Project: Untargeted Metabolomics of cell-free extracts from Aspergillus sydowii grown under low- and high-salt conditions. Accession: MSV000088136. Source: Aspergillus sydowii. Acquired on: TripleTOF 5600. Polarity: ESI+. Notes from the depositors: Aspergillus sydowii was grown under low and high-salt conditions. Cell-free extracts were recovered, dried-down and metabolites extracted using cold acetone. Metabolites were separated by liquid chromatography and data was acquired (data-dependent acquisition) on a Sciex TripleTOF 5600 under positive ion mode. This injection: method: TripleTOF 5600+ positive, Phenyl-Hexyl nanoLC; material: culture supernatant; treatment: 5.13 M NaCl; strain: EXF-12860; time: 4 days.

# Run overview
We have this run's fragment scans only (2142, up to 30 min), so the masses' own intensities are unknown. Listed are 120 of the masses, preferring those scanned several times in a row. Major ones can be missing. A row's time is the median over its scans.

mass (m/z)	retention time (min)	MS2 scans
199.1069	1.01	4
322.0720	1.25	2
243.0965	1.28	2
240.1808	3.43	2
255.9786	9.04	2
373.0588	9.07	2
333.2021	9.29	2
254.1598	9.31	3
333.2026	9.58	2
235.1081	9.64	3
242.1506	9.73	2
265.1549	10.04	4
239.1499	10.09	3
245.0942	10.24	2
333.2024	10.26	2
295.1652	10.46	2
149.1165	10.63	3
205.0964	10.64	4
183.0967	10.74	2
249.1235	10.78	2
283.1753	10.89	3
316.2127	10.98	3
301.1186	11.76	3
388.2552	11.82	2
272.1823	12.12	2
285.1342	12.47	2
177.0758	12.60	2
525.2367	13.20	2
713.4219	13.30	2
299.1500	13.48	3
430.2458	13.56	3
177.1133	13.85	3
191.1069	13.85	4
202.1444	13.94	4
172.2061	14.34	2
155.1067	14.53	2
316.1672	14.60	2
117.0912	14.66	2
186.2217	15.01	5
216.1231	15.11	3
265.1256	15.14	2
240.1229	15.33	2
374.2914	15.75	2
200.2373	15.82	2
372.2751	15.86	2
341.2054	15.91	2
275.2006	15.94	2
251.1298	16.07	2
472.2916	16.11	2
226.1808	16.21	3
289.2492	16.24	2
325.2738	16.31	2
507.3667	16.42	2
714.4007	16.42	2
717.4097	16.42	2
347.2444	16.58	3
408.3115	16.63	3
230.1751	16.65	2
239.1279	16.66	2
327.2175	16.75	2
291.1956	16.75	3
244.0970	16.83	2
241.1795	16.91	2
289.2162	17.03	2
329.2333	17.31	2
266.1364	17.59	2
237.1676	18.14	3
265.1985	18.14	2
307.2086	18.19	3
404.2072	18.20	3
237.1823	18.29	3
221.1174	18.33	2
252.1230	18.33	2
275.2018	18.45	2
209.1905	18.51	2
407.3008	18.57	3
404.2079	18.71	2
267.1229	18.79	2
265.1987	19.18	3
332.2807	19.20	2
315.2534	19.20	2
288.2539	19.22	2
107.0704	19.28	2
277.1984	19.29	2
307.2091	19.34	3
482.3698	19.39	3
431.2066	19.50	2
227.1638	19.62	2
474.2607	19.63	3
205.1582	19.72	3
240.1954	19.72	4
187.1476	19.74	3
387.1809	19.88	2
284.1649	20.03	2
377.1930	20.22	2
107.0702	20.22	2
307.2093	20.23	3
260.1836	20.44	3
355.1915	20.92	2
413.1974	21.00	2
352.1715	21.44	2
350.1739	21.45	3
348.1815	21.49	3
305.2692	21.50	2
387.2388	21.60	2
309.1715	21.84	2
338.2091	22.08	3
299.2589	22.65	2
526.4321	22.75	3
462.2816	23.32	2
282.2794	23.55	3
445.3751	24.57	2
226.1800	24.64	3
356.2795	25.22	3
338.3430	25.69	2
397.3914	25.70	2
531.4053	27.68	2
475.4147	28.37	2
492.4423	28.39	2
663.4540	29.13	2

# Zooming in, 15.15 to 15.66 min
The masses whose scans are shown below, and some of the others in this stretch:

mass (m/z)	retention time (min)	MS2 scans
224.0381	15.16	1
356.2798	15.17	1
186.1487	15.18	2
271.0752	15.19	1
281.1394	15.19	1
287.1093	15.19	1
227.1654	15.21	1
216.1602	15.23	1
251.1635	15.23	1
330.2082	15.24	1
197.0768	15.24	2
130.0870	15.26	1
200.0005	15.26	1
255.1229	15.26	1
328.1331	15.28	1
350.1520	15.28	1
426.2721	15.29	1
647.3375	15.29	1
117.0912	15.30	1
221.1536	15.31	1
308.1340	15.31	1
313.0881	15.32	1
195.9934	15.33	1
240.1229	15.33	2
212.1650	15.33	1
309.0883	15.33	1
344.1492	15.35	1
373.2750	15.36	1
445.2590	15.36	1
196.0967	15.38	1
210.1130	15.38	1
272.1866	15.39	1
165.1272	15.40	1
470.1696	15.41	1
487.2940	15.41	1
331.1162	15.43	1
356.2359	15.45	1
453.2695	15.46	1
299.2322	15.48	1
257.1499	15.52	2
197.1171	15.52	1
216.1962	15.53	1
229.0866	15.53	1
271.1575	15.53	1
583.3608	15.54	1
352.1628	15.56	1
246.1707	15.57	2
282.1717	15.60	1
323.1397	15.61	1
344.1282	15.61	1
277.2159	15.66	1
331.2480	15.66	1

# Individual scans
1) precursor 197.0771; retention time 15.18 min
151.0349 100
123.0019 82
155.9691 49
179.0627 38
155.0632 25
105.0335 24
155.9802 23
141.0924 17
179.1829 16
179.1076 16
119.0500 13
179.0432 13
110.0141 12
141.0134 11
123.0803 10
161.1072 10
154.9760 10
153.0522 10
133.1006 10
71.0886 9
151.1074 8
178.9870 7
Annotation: Neutral losses: C2H6O to 151.0349, C4H8 to 141.0134.

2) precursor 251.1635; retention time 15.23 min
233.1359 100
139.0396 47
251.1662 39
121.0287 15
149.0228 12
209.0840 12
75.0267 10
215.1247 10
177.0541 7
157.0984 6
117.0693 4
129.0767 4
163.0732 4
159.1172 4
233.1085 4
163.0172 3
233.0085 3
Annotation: Likely formula C15H22O3 ([M+H]+, ion C15H23O3+).

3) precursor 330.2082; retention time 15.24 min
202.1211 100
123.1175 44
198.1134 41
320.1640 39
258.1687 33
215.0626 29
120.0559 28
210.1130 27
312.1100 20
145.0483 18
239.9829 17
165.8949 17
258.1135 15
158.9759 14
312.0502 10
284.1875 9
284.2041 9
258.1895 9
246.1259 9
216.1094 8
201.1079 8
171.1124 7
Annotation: Likely formula C20H27NO3 ([M+H]+, ion C20H28NO3+).

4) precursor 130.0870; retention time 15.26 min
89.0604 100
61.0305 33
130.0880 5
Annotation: Composition C6H12NO2+; not identified further.

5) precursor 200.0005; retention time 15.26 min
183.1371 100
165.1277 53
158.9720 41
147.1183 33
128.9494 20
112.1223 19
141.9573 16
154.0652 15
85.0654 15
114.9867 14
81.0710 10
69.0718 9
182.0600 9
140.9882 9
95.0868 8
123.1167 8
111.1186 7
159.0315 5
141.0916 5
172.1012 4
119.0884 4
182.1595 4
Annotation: Unassigned.

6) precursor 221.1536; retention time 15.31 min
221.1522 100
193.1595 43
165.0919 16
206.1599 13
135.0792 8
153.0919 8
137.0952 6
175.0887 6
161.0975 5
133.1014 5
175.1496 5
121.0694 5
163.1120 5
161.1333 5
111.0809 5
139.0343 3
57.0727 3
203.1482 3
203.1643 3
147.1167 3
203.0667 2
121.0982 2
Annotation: Neutral losses: CO to 193.1595, C4H8 to 165.0919, C2H4O2 to 161.1333, C5H8 to 153.0919. Low-mass fragments fit 161.1333 C12H17+, 147.1167 C11H15+, 133.1014 C10H13+.

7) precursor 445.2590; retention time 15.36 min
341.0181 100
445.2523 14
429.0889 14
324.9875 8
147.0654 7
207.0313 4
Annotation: Reads as siloxane background ion.

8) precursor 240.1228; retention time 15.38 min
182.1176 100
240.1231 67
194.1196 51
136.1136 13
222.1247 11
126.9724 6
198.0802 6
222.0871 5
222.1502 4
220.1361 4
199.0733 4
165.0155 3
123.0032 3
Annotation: Ion formula probably C12H18NO4+. This spectrum alone may not be enough to confirm it.

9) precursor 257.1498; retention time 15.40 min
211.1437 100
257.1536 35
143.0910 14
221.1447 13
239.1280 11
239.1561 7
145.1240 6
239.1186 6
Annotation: Neutral losses: CH2O2 to 211.1437. Ion formula probably C12H21N2O4+. Class: Carboxylic acids and derivatives.
Candidates for C12H20N2O4 [M+H]+, with the chance of each: 2-amino-3-(4-hexyl-3-oxo-1,2-oxazol-5-yl)propanoic acid, CCCCCCc1c(CC(N)C(=O)O)o[nH]c1=O, p=46%; something else, p=54%

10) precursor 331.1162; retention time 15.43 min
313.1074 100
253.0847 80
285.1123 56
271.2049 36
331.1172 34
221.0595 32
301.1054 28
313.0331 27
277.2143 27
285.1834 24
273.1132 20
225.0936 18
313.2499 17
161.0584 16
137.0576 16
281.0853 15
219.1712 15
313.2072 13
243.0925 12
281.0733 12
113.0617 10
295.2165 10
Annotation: Neutral losses: H2O to 313.1074, CH2O to 301.1054, CH2O2 to 285.1123. Tentative formulas, best first: C16H20NaO6+ 0.44; C16H18F3O4+ 0.12.

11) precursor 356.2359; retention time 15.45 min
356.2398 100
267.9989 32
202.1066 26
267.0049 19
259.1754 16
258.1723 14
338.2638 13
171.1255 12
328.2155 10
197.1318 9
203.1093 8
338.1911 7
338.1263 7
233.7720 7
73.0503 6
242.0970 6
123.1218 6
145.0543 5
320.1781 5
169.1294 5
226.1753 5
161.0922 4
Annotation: Unknown.

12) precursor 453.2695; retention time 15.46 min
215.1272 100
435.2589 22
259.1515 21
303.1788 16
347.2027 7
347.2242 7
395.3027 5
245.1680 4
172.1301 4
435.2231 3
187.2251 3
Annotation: Neutral losses: H2O to 435.2589. Ion formula probably C21H41O10+. This ion alone may not settle the call.

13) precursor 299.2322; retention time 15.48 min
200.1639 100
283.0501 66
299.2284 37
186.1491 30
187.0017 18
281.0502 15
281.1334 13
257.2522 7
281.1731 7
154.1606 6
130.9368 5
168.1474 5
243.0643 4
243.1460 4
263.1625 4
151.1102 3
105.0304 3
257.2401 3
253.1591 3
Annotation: Likely magnesium adduct ion: MgC18H31N2+.

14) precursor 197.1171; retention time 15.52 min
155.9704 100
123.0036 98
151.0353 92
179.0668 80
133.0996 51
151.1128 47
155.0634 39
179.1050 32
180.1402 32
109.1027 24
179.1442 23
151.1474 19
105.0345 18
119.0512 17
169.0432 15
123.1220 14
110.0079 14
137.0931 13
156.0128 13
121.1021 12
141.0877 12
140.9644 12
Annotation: Ion formula probably C11H17O3+.

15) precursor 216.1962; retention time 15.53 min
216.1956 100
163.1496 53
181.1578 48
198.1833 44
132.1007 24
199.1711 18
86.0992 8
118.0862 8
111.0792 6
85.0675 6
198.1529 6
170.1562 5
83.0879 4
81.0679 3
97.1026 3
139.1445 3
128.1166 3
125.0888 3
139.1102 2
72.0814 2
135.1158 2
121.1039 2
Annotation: Likely formula C12H25NO2 ([M+H]+, ion C12H26NO2+). A better scan would help confirm this.
Candidates for C12H25NO2 [M+H]+, with the chance of each: 12-hydroxydodecanamide, NC(=O)CCCCCCCCCCCO, p=15%; 12-Aminododecanoic acid, NCCCCCCCCCCCC(=O)O, p=4%; something else, p=81%

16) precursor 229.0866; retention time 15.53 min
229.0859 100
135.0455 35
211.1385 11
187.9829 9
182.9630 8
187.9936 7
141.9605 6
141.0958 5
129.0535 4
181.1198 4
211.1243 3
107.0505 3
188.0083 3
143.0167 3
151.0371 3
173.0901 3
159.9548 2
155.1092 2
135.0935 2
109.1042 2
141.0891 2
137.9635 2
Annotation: Likely formula C14H12O3 ([M+H]+, ion C14H13O3+).

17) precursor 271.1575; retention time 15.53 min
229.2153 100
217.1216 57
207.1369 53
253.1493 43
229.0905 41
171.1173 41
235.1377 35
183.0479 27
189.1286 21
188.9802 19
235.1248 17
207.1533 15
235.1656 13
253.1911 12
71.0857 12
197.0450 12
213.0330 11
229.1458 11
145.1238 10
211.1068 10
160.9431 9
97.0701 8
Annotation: Neutral losses: 2 H2O to 235.1377, C2H2O to 229.1458. Low-mass fragments fit 145.1238 C8H17O2+, 71.0857 C5H11+.

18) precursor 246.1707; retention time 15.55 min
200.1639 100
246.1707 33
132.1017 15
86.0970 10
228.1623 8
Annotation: Composition C12H24NO4+; not identified further. Class: Carboxylic acids and derivatives.

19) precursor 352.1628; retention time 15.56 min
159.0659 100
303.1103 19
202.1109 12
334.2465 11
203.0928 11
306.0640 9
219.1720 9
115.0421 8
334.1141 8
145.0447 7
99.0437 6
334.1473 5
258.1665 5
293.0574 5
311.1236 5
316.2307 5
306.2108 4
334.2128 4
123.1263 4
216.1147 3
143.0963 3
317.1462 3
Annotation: No annotation.

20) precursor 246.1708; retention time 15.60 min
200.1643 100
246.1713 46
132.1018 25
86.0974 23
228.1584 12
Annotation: Composition C12H24NO4+; not identified further.

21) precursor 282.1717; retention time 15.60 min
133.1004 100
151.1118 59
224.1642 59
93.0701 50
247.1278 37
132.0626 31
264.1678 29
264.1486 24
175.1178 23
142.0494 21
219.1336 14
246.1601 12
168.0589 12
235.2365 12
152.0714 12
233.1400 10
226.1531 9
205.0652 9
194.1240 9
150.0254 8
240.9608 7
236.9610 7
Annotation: Low-mass fragments fit 93.0701 C7H9+. Tentative formulas, best first: C15H24NO4+ 0.50.

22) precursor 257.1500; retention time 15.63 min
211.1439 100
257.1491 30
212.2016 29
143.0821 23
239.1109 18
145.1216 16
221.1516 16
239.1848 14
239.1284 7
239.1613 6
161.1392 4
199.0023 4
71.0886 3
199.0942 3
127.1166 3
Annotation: Neutral losses: CH2O2 to 211.1439. Likely formula C12H20N2O4 ([M+H]+, ion C12H21N2O4+). Class: Carboxylic acids and derivatives.
Candidates for C12H20N2O4 [M+H]+, with the chance of each: 2-amino-3-(4-hexyl-3-oxo-1,2-oxazol-5-yl)propanoic acid, CCCCCCc1c(CC(N)C(=O)O)o[nH]c1=O, p=38%; something else, p=62%

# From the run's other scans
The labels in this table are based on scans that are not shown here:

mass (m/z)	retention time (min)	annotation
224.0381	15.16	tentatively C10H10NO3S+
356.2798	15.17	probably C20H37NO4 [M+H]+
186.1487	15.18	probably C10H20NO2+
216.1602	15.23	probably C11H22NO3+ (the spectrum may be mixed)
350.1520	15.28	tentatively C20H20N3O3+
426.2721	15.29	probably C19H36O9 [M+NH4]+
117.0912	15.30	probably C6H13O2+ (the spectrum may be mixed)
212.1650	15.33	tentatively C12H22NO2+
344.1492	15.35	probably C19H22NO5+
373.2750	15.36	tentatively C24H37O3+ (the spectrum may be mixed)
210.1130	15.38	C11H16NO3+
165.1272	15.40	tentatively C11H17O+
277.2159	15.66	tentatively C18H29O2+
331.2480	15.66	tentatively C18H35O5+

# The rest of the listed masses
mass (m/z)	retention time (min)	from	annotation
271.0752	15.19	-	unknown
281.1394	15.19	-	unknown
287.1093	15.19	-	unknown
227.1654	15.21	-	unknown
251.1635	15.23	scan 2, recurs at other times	probably C15H22O3 [M+H]+ (perhaps background, or a peak's tail)
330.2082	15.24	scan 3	probably C20H27NO3 [M+H]+
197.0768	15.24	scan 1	unknown
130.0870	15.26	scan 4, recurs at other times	C6H12NO2+ (perhaps background, or a peak's tail)
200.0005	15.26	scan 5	unknown
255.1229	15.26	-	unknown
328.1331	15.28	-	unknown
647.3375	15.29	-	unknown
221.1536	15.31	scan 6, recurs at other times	unknown (perhaps background, or a peak's tail)
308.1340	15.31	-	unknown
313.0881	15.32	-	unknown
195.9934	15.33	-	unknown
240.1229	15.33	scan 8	tentatively C12H18NO4+
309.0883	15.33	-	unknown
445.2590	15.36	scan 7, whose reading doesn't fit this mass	unknown
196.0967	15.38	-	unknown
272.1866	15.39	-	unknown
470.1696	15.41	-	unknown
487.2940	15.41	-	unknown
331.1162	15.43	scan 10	unknown
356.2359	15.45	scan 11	unknown
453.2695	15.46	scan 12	tentatively C21H41O10+
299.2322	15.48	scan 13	probably a magnesium adduct ion
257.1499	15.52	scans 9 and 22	probably C12H20N2O4 [M+H]+
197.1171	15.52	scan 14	tentatively C11H17O3+
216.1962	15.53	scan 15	probably C12H25NO2 [M+H]+
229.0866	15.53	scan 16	probably C14H12O3 [M+H]+
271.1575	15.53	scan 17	unknown
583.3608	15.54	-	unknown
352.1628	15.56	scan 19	unknown
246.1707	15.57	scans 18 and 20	C12H24NO4+
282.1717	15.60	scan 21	unknown
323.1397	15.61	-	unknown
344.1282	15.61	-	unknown